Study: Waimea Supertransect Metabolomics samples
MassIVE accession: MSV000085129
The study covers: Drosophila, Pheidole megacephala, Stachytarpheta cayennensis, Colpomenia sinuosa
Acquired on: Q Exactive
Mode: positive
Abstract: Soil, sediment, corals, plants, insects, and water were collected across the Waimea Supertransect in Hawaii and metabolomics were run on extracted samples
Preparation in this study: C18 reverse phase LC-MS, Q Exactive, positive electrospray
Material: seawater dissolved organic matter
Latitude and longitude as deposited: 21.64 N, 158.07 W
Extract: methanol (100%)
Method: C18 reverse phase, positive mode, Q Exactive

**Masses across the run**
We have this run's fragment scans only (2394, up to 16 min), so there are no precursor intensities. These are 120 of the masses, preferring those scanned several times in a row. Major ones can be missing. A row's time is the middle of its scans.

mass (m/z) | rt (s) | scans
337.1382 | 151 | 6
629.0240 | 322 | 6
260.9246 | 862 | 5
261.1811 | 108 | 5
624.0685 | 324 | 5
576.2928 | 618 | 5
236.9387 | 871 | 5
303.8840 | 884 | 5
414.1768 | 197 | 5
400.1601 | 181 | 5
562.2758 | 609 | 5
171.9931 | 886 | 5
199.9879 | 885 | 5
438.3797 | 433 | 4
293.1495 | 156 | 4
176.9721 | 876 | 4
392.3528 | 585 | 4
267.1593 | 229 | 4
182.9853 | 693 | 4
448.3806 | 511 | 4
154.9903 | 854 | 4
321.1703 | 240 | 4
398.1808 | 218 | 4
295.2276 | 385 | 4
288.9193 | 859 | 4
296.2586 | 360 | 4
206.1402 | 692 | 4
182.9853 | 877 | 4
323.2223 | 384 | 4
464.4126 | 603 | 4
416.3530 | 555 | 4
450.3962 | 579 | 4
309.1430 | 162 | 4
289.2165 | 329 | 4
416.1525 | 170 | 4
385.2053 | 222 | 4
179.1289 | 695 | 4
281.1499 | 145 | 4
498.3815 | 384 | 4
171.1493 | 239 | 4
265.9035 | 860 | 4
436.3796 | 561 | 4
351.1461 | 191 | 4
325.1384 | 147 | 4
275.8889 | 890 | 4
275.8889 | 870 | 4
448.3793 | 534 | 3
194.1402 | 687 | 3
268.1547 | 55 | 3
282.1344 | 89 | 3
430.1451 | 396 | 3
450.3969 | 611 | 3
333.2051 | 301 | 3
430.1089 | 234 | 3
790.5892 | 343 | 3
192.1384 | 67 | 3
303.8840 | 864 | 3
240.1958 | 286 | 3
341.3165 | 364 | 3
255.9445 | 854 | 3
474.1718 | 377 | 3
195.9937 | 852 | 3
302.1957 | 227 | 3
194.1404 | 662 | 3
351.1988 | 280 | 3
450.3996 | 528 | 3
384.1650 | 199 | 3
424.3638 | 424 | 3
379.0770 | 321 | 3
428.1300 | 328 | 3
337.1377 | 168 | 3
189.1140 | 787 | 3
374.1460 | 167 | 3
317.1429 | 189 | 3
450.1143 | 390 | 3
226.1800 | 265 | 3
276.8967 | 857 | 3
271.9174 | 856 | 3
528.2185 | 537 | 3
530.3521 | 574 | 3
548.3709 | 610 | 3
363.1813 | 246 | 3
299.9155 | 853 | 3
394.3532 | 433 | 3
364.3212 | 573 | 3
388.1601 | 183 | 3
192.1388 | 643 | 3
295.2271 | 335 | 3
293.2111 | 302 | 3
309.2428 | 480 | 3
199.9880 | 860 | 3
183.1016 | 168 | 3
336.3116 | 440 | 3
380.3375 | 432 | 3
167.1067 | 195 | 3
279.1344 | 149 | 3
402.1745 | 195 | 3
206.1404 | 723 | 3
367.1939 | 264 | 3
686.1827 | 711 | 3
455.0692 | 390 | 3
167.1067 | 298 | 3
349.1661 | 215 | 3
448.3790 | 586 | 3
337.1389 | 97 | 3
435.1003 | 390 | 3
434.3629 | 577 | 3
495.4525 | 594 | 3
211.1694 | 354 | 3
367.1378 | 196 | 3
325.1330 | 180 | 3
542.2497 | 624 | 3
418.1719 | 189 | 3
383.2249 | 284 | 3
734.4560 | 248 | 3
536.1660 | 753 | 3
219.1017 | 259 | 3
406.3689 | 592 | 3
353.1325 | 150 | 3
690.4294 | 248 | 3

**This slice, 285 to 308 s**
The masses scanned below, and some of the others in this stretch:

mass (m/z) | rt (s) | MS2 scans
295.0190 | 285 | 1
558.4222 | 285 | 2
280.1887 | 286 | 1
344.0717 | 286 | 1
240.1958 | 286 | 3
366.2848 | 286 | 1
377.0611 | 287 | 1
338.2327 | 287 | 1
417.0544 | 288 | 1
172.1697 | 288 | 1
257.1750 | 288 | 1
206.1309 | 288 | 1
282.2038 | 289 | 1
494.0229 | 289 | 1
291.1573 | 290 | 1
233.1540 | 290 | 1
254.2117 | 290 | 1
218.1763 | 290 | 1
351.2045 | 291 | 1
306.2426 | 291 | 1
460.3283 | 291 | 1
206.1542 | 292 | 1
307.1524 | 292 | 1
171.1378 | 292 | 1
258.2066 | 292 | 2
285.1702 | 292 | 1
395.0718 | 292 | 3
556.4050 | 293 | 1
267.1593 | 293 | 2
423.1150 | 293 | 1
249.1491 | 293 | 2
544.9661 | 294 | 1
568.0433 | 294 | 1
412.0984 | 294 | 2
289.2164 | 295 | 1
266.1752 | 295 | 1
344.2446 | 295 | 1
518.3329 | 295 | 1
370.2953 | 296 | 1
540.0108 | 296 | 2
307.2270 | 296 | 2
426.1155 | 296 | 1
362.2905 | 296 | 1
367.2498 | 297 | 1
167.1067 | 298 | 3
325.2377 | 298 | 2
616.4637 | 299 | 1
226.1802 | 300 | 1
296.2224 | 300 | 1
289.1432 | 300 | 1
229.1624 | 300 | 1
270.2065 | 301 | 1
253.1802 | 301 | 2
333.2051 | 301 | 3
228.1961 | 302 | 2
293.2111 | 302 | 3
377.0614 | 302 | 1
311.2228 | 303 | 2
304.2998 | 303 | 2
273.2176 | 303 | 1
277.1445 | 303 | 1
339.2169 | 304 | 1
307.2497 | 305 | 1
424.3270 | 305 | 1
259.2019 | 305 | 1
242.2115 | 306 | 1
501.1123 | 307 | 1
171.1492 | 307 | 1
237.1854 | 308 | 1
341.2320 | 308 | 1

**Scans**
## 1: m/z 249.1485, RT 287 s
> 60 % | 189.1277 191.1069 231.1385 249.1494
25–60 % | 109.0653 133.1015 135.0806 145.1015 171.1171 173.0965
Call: Composition C15H21O3+; not identified further. This scan alone may not settle the call. (p = 0.98).
Fragment ions: 109.0653: C7H9O+ loss of C8H12O2; 133.1015: C10H13+ loss of C5H8O3; 135.0806: C9H11O+ loss of C6H10O2; 145.1015: C11H13+ loss of C4H8O3; 171.1171: C13H15+ loss of C2H6O3; 173.0965: C12H13O+ loss of C3H8O2; 189.1277: C13H17O+ loss of C2H4O2; 191.1069: C12H15O2+ loss of C3H6O; 231.1385: C15H19O2+ loss of H2O; 249.1494: C15H21O3+ precursor

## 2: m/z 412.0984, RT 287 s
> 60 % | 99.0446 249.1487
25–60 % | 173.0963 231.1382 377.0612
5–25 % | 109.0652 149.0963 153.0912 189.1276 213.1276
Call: Neutral losses: H2O + NH3 to 377.0612. Small ions: 109.0652 C7H9O+, 99.0446 C5H7O2+. Ranked ion formulas (unconfirmed): C19H23ClNO5S+ 0.09. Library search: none.

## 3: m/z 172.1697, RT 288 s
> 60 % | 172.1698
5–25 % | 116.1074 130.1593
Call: Likely formula C10H21NO ([M+H]+, ion C10H22NO+). (p = 0.99).
Fragment ions: 116.1074: C6H14NO+ loss of C4H8; 130.1593: C8H20N+ loss of C2H2O; 172.1698: C10H22NO+ precursor
Chance of each structure for C10H21NO [M+H]+: N,N-Dibutylacetamide, CCCCN(CCCC)C(C)=O, p=0.39; something else, p=0.61

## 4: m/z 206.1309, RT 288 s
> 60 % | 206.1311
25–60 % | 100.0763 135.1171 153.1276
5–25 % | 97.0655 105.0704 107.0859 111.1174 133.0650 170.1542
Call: Ion formula probably C10H21ClNO+. (p = 0.80).
Fragment ions: 97.0655: C6H9O+; 100.0763: C5H10NO+ loss of C5H11Cl; 107.0859: C8H11+; 111.1174: C8H15+ loss of C2H6ClNO; 170.1542: C10H20NO+ loss of HCl; 206.1311: C10H21ClNO+ precursor

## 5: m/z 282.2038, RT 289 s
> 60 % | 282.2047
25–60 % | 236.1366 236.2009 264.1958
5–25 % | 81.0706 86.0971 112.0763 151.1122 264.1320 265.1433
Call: Small ions: 86.0971 C5H12N+, 81.0706 C6H9+. Formula: undetermined. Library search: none.

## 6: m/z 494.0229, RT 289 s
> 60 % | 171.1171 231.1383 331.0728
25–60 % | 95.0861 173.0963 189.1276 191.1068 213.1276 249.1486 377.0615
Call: Small ions: 171.1171 C13H15+, 95.0861 C7H11+. Formula: undetermined. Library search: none.

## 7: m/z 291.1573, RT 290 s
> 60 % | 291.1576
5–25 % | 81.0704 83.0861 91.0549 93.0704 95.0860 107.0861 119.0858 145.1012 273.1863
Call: Likely formula C15H24O4 ([M+Na]+, ion C15H24NaO4+). (p = 0.72).
Fragment ions: 81.0704: C6H9+; 83.0861: C6H11+; 91.0549: C7H7+; 93.0704: C7H9+ loss of C8H15NaO4; 95.0860: C7H11+ loss of C8H13NaO4; 107.0861: C8H11+ loss of C7H13NaO4; 119.0858: C9H11+ loss of C6H13NaO4; 145.1012: C11H13+; 291.1576: C15H24NaO4+ precursor

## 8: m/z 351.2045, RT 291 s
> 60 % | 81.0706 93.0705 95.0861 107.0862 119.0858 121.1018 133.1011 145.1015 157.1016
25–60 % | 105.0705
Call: Small ions: 157.1016 C12H13+, 145.1015 C11H13+, 133.1011 C10H13+, 121.1018 C9H13+, 119.0858 C9H11+, 107.0862 C8H11+, 105.0705 C8H9+, 95.0861 C7H11+, 93.0705 C7H9+, 81.0706 C6H9+. Formula: undetermined. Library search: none. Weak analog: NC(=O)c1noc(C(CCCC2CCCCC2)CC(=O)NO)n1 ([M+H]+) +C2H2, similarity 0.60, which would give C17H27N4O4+.

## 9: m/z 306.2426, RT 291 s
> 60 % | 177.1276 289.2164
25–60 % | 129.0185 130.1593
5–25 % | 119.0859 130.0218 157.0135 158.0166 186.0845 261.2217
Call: Ion formula probably C19H32NO2+. Another ion of the same compound would help confirm this. (p = 0.68).
Fragment ions: 119.0859: C9H11+ loss of C10H21NO2; 130.1593: C8H20N+ loss of C11H12O2; 177.1276: C12H17O+ loss of C7H15NO; 261.2217: C18H29O+ loss of CH3NO; 289.2164: C19H29O2+ loss of NH3

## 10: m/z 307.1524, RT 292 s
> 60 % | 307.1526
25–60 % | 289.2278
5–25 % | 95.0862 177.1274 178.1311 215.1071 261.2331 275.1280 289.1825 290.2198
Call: Ion formula probably C15H24NaO5+. Another ion of the same compound would help confirm this.

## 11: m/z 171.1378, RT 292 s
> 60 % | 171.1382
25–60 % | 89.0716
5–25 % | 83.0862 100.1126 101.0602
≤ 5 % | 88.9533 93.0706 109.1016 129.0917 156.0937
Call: Likely formula C10H18O2 ([M+H]+, ion C10H19O2+).

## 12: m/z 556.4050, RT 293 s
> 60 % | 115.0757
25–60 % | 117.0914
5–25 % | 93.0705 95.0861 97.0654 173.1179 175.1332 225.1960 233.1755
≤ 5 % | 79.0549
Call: Likely formula C27H54O10 ([M+NH4]+, ion C27H58NO10+). This scan alone may not settle the call. (p = 0.87).
Fragment ions: 79.0549: C6H7+; 93.0705: C7H9+; 95.0861: C7H11+; 97.0654: C6H9O+; 115.0757: C6H11O2+; 117.0914: C6H13O2+; 173.1179: C9H17O3+; 175.1332: C9H19O3+; 233.1755: C12H25O4+

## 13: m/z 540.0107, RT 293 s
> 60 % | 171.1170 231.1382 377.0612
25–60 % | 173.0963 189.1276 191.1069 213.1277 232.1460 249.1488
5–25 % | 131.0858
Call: Small ions: 171.1170 C13H15+, 131.0858 C10H11+. Formula: undetermined. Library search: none.

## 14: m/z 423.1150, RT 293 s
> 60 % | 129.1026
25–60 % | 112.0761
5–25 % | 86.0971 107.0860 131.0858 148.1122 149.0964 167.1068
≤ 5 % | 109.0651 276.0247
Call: Ranked ion formulas (unconfirmed): C17H19N4O9+ 0.74. Top candidate: [M+H]+ of C17H18N4O9. Assuming C17H19N4O9+: assigned ions: 167.1068 C10H15O2+, 149.0964 C10H13O+, 148.1122 C10H14N+, 131.0858 C10H11+, 129.1026 C6H13N2O+, 112.0761 C6H10NO+, 107.0860 C8H11+, 86.0971 C5H12N+. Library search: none.

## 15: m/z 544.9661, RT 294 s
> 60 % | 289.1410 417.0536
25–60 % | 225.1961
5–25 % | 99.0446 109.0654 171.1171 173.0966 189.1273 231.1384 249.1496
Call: Small ions: 171.1171 C13H15+, 109.0654 C7H9O+, 99.0446 C5H7O2+. Formula: undetermined. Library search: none.

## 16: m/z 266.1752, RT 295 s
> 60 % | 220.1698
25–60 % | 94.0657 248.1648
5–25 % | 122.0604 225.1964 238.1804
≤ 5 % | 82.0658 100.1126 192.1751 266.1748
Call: Likely formula C15H23NO3 ([M+H]+, ion C15H24NO3+). (p = 0.99).
Fragment ions: 94.0657: C6H8N+ loss of C9H16O3; 122.0604: C7H8NO+ loss of C8H16O2; 192.1751: C13H22N+ loss of C2H2O3; 220.1698: C14H22NO+ loss of CH2O2; 238.1804: C14H24NO2+ loss of CO; 248.1648: C15H22NO2+ loss of H2O; 266.1748: C15H24NO3+ precursor

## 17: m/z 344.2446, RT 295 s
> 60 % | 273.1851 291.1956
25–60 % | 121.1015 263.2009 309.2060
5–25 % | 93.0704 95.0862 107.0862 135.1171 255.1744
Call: Likely formula C18H30O5 ([M+NH4]+, ion C18H34NO5+). (p = 0.96).
Fragment ions: 93.0704: C7H9+; 95.0862: C7H11+; 107.0862: C8H11+; 121.1015: C9H13+; 135.1171: C10H15+; 255.1744: C18H23O+; 263.2009: C17H27O2+; 273.1851: C18H25O2+; 291.1956: C18H27O3+ loss of 2 H2O + NH3

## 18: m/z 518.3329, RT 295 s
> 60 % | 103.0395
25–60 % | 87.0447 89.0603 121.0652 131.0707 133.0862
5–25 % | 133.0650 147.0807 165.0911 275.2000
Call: Likely formula C26H44O9 ([M+NH4]+, ion C26H48NO9+). (p = 0.95).
Fragment ions: 87.0447: C4H7O2+; 89.0603: C4H9O2+; 103.0395: C4H7O3+; 121.0652: C8H9O+; 131.0707: C6H11O3+; 133.0650: C9H9O+; 133.0862: C6H13O3+; 147.0807: C10H11O+; 165.0911: C10H13O2+

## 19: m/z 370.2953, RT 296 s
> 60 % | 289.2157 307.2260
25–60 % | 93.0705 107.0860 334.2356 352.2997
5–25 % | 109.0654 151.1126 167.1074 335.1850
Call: Ion formula probably C21H40NO4+. The call may need more than this one scan. (p = 0.65).
Fragment ions: 93.0705: C7H9+; 107.0860: C8H11+; 109.0654: C7H9O+; 151.1126: C10H15O+; 167.1074: C10H15O2+

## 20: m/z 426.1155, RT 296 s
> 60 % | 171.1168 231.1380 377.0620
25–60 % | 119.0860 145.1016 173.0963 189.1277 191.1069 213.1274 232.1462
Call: Small ions: 171.1168 C13H15+, 145.1016 C11H13+, 119.0860 C9H11+. Ranked ion formulas (unconfirmed): C17H20N3O10+ 0.29. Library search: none.

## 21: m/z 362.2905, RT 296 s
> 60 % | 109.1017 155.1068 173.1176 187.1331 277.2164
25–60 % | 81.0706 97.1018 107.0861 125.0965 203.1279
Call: Likely formula C19H36O5 ([M+NH4]+, ion C19H40NO5+). This scan alone may not settle the call. (p = 0.86).
Fragment ions: 81.0706: C6H9+; 97.1018: C7H13+; 107.0861: C8H11+; 109.1017: C8H13+; 125.0965: C8H13O+; 155.1068: C9H15O2+; 173.1176: C9H17O3+ loss of C10H23NO2; 187.1331: C10H19O3+ loss of C9H21NO2; 203.1279: C10H19O4+ loss of C9H21NO; 277.2164: C18H29O2+

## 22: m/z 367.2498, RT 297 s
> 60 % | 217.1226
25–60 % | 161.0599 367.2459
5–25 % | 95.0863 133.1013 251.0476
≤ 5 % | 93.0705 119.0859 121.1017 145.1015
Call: Ion formula probably C21H35O5+. Another ion of the same compound would help confirm this. Much of the strong signal is not assigned to this ion.

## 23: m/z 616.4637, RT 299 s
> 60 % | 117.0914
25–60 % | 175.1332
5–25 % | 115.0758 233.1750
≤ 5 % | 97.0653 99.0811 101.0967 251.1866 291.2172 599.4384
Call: PPG (10), CC(O)COC(C)COC(C)COC(C)COC(C)COC(C)COC(C)COC(C)COC(C)COC(C)CO or a close isomer (C30H62O11, [M+NH4]+). (p = 0.95). Likely class: Organooxygen compounds.
Fragment ions: 99.0811: C6H11O+; 101.0967: C6H13O+; 115.0758: C6H11O2+; 117.0914: C6H13O2+; 175.1332: C9H19O3+; 233.1750: C12H25O4+
Chance of each structure for C30H62O11 [M+NH4]+: PPG (10), CC(O)COC(C)COC(C)COC(C)COC(C)COC(C)COC(C)COC(C)COC(C)COC(C)CO, p=0.42; CC(O)COC(C)COC(C)COC(C)COC(C)COCC(C)OCC(C)OCC(C)OCC(C)OCC(C)O, p=0.10; something else, p=0.48

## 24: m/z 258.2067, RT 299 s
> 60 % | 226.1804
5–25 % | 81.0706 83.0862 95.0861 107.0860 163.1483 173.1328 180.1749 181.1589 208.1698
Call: Likely formula C14H27NO3 ([M+H]+, ion C14H28NO3+). (p = 0.99).
Fragment ions: 81.0706: C6H9+ loss of C8H19NO3; 83.0862: C6H11+ loss of C8H17NO3; 95.0861: C7H11+ loss of C7H17NO3; 107.0860: C8H11+; 163.1483: C12H19+; 173.1328: C13H17+; 180.1749: C12H22N+ loss of C2H6O3; 181.1589: C12H21O+ loss of C2H7NO2; 208.1698: C13H22NO+; 226.1804: C13H24NO2+ loss of CH4O
Chance of each structure for C14H27NO3 [M+H]+: COC(=O)CCCCCCCCCCCC(N)=O (in silico), p=0.09; 14-amino-14-oxotetradecanoic acid, NC(=O)CCCCCCCCCCCCC(=O)O (in silico), p=0.03; something else, p=0.88

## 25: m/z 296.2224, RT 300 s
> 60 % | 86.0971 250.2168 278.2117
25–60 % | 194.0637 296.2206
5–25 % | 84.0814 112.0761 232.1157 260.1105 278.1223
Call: A weak lead: FA 12:2;O2 amide of piperidine, C17H29NO3, [M+H]+. (p = 0.52).
Fragment ions: 84.0814: C5H10N+; 86.0971: C5H12N+; 112.0761: C6H10NO+ loss of C11H20O2; 250.2168: C16H28NO+ loss of CH2O2; 278.2117: C17H28NO2+ loss of H2O; 296.2206: C17H30NO3+ precursor

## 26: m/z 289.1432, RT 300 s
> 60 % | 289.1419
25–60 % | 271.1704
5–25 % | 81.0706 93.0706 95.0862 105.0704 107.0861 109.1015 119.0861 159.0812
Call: Small ions: 119.0861 C9H11+, 109.1015 C8H13+, 107.0861 C8H11+, 105.0704 C8H9+, 95.0862 C7H11+, 93.0706 C7H9+, 81.0706 C6H9+. Formula: undetermined. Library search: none.

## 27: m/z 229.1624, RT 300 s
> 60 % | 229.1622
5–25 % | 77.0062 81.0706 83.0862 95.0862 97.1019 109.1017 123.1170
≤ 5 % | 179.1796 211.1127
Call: Ion formula probably C13H25OS+. (p = 0.56).
Fragment ions: 77.0062: C2H5OS+ loss of C11H20; 81.0706: C6H9+ loss of C7H16OS; 83.0862: C6H11+ loss of C7H14OS; 95.0862: C7H11+ loss of C6H14OS; 97.1019: C7H13+ loss of C6H12OS; 109.1017: C8H13+ loss of C5H12OS; 123.1170: C9H15+ loss of C4H10OS; 179.1796: C13H23+ loss of H2OS; 229.1622: C13H25OS+ precursor

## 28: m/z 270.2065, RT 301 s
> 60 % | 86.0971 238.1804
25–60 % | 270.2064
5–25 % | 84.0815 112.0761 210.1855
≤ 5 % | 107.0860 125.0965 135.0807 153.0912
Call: Likely formula C15H27NO3 ([M+H]+, ion C15H28NO3+). (p = 0.94). Likely class: Fatty Acyls.
Fragment ions: 84.0815: C5H10N+ loss of C10H18O3; 86.0971: C5H12N+ loss of C10H16O3; 107.0860: C8H11+ loss of C7H17NO3; 112.0761: C6H10NO+ loss of C9H18O2; 125.0965: C8H13O+ loss of C7H15NO2; 153.0912: C9H13O2+ loss of C6H15NO; 210.1855: C13H24NO+ loss of C2H4O2; 238.1804: C14H24NO2+ loss of CH4O; 270.2064: C15H28NO3+ precursor
Chance of each structure for C15H27NO3 [M+H]+: 10-oxo-10-piperidin-1-yldecanoic acid, O=C(O)CCCCCCCCC(=O)N1CCCCC1 (in silico), p=0.10; something else, p=0.90

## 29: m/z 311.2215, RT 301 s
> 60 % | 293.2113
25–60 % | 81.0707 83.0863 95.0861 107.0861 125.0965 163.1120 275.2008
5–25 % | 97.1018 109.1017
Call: Composition C18H31O4+; not identified further. (p = 1.00).
Fragment ions: 81.0707: C6H9+; 83.0863: C6H11+; 95.0861: C7H11+; 97.1018: C7H13+; 107.0861: C8H11+; 109.1017: C8H13+; 125.0965: C8H13O+ loss of C10H18O3; 163.1120: C11H15O+ loss of C7H16O3; 275.2008: C18H27O2+ loss of 2 H2O; 293.2113: C18H29O3+ loss of H2O

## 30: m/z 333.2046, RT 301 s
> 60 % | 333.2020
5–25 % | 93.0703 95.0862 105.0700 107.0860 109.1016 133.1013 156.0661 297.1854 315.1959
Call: Neutral losses: H2O to 315.1959, 2 H2O to 297.1854. Small ions: 156.0661 C7H10NO3+, 133.1013 C10H13+, 109.1016 C8H13+, 107.0860 C8H11+, 105.0700 C8H9+, 95.0862 C7H11+, 93.0703 C7H9+. Formula: undetermined. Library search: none.

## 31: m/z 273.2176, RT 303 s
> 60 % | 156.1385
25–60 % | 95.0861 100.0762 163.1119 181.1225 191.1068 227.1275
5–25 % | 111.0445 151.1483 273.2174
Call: Likely formula C14H28N2O3 ([M+H]+, ion C14H29N2O3+). (p = 0.89).
Fragment ions: 95.0861: C7H11+ loss of C7H18N2O3; 100.0762: C5H10NO+ loss of C9H19NO2; 111.0445: C6H7O2+; 151.1483: C11H19+ loss of C3H10N2O3; 156.1385: C9H18NO+ loss of C5H11NO2; 163.1119: C11H15O+; 181.1225: C11H17O2+; 273.2174: C14H29N2O3+ precursor

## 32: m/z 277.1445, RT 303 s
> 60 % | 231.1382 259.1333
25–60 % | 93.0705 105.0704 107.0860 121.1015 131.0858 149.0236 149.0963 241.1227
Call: Composition C16H21O4+; not identified further. (p = 1.00).
Fragment ions: 93.0705: C7H9+ loss of C9H12O4; 105.0704: C8H9+ loss of C8H12O4; 107.0860: C8H11+ loss of C8H10O4; 121.1015: C9H13+ loss of C7H8O4; 131.0858: C10H11+ loss of C6H10O4; 149.0236: C8H5O3+ loss of C8H16O; 149.0963: C10H13O+ loss of C6H8O3; 231.1382: C15H19O2+ loss of CH2O2; 241.1227: C16H17O2+ loss of 2 H2O; 259.1333: C16H19O3+ loss of H2O

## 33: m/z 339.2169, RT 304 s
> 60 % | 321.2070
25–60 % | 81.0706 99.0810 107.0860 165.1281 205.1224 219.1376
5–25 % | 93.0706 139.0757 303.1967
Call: Likely formula C19H30O5 ([M+H]+, ion C19H31O5+). (p = 0.83).
Fragment ions: 81.0706: C6H9+; 93.0706: C7H9+; 99.0810: C6H11O+; 107.0860: C8H11+; 139.0757: C8H11O2+; 165.1281: C11H17O+ loss of C8H14O4; 205.1224: C13H17O2+ loss of C6H14O3; 303.1967: C19H27O3+ loss of 2 H2O; 321.2070: C19H29O4+ loss of H2O

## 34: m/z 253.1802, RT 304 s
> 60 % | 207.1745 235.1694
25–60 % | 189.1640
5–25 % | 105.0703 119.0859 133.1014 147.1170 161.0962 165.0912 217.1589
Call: Likely formula C15H24O3 ([M+H]+, ion C15H25O3+). (p = 0.92).
Fragment ions: 105.0703: C8H9+ loss of C7H16O3; 119.0859: C9H11+ loss of C6H14O3; 133.1014: C10H13+ loss of C5H12O3; 147.1170: C11H15+ loss of C4H10O3; 165.0912: C10H13O2+ loss of C5H12O; 189.1640: C14H21+ loss of CH2O2 + H2O; 207.1745: C14H23O+ loss of CH2O2; 217.1589: C15H21O+ loss of 2 H2O; 235.1694: C15H23O2+ loss of H2O

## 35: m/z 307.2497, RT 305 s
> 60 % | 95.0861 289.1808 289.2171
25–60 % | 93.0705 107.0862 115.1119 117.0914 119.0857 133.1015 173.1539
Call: Likely formula C16H34O5 ([M+H]+, ion C16H35O5+). This scan alone may not settle the call. (p = 0.79).
Fragment ions: 93.0705: C7H9+; 95.0861: C7H11+; 107.0862: C8H11+; 115.1119: C7H15O+ loss of C9H20O4; 117.0914: C6H13O2+ loss of C10H22O3; 119.0857: C9H11+; 133.1015: C10H13+; 173.1539: C10H21O2+ loss of C6H14O3
Chance of each structure for C16H34O5 [M+H]+: CCCCOCC(C)OCC(C)OCC(C)OCC(C)O, p=0.07; 2-[2-[2-(2-butoxypropoxy)propoxy]propoxy]propan-1-ol, CCCCOC(C)COC(C)COC(C)COC(C)CO, p=0.03; something else, p=0.90

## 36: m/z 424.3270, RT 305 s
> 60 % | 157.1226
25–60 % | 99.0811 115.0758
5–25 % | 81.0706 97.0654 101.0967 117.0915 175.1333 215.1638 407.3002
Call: Tentatively C=CCOCC(C)OCC(C)OCC(C)OCC(C)OCC(C)OCC(C)O (C21H42O7, [M+NH4]+). (p = 0.61).
Fragment ions: 81.0706: C6H9+; 97.0654: C6H9O+; 99.0811: C6H11O+; 101.0967: C6H13O+; 115.0758: C6H11O2+; 117.0915: C6H13O2+; 157.1226: C9H17O2+; 175.1333: C9H19O3+
Chance of each structure for C21H42O7 [M+NH4]+: C=CCOCC(C)OCC(C)OCC(C)OCC(C)OCC(C)OCC(C)O, p=0.61; something else, p=0.39

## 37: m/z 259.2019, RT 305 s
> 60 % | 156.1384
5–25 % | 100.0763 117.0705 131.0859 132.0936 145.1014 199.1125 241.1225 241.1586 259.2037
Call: Likely formula C13H26N2O3 ([M+H]+, ion C13H27N2O3+). (p = 0.93). Likely class: Carboxylic acids and derivatives.
Fragment ions: 100.0763: C5H10NO+ loss of C8H17NO2; 117.0705: C9H9+; 131.0859: C10H11+; 132.0936: C10H12+•; 145.1014: C11H13+; 156.1384: C9H18NO+ loss of C4H9NO2; 259.2037: C13H27N2O3+ precursor

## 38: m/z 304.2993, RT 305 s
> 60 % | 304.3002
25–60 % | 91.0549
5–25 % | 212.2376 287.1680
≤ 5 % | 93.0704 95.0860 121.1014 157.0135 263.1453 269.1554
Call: Benzododecinium, CCCCCCCCCCCC[N+](C)(C)Cc1ccccc1 or a close isomer (C21H38N, [M]+). (p = 0.92). Likely class: Benzene and substituted derivatives.
Fragment ions: 91.0549: C7H7+; 212.2376: C14H30N+ loss of C7H8; 304.3002: C21H38N+ precursor

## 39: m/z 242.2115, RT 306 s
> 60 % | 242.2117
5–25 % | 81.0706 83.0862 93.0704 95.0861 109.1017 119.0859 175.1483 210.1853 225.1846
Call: Composition C14H28NO2+; not identified further. (p = 1.00).
Fragment ions: 81.0706: C6H9+ loss of C8H19NO2; 83.0862: C6H11+ loss of C8H17NO2; 93.0704: C7H9+; 95.0861: C7H11+ loss of C7H17NO2; 109.1017: C8H13+ loss of C6H15NO2; 119.0859: C9H11+; 175.1483: C13H19+; 210.1853: C13H24NO+ loss of CH4O; 242.2117: C14H28NO2+ precursor

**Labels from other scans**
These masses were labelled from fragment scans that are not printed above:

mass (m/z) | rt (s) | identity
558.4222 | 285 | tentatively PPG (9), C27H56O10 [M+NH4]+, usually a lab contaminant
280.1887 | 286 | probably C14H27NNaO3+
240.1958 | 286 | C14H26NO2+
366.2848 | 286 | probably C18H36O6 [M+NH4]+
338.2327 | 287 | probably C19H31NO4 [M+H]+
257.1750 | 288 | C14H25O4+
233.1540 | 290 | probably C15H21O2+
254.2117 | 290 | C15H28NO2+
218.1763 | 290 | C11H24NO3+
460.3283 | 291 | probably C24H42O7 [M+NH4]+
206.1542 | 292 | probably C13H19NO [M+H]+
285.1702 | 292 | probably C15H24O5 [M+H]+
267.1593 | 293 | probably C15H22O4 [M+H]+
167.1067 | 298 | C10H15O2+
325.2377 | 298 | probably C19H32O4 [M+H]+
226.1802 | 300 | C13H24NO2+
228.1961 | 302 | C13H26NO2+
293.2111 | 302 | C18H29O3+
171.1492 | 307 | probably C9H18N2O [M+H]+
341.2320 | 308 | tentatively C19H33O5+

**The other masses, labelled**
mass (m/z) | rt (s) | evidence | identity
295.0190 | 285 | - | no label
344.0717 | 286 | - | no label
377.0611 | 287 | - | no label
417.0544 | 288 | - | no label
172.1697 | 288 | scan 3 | probably C10H21NO [M+H]+
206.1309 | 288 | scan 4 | tentatively C10H21ClNO+
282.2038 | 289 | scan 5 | no label
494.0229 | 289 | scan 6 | no label
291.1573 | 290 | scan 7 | probably C15H24O4 [M+Na]+
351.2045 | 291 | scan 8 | no label
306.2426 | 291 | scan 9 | tentatively C19H32NO2+
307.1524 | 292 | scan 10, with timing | probably [M+Na]+ of the molecule that gives 285.1702 (C15H24O5)
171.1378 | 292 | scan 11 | probably C10H18O2 [M+H]+
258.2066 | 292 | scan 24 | probably C14H27NO3 [M+H]+
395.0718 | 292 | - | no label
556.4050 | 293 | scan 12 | probably C27H54O10 [M+NH4]+
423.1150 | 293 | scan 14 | no label
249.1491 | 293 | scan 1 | probably C15H21O3+
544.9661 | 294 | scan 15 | no label
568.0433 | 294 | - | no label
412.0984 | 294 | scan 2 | no label
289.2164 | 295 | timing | probably [M+H-2H2O]+ of the molecule that gives 325.2377 (C19H32O4)
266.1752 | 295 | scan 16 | probably C15H23NO3 [M+H]+
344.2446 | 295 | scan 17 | probably C18H30O5 [M+NH4]+
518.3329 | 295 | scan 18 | probably C26H44O9 [M+NH4]+
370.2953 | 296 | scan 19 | tentatively C21H40NO4+
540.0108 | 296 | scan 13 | no label
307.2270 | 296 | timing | probably [M+H-H2O]+ of the molecule that gives 325.2377 (C19H32O4)
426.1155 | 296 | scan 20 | no label
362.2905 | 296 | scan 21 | probably C19H36O5 [M+NH4]+
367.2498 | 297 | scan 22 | tentatively C21H35O5+ (the spectrum may be mixed)
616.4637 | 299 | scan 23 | PPG (10) or an isomer, C30H62O11 [M+NH4]+, usually a lab contaminant
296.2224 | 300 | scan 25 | tentatively FA 12:2;O2 amide of piperidine, C17H29NO3 [M+H]+
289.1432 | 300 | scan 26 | no label
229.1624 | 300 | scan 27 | tentatively C13H25OS+
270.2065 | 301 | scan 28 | probably C15H27NO3 [M+H]+
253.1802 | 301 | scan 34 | probably C15H24O3 [M+H]+
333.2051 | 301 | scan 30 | no label
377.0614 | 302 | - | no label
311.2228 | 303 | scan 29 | C18H31O4+
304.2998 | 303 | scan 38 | Benzododecinium or an isomer, C21H38N [M]+, usually a lab contaminant
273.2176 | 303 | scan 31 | probably C14H28N2O3 [M+H]+
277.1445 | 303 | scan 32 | C16H21O4+
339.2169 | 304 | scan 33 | probably C19H30O5 [M+H]+
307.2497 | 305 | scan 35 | probably C16H34O5 [M+H]+
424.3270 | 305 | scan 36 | tentatively C=CCOCC(C)OCC(C)OCC(C)OCC(C)OCC(C)OCC(C)O, C21H42O7 [M+NH4]+, usually a lab contaminant
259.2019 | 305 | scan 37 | probably C13H26N2O3 [M+H]+
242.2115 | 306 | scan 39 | C14H28NO2+
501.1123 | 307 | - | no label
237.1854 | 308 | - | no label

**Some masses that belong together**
- At 292 s, 2 masses probably come from one molecule, C15H24O5: 285.1702 [M+H]+ and 307.1524 [M+Na]+.
- At 298 s, 3 masses probably come from one molecule, C19H32O4: 325.2377 [M+H]+, 307.2270 [M+H-H2O]+ and 289.2164 [M+H-2H2O]+.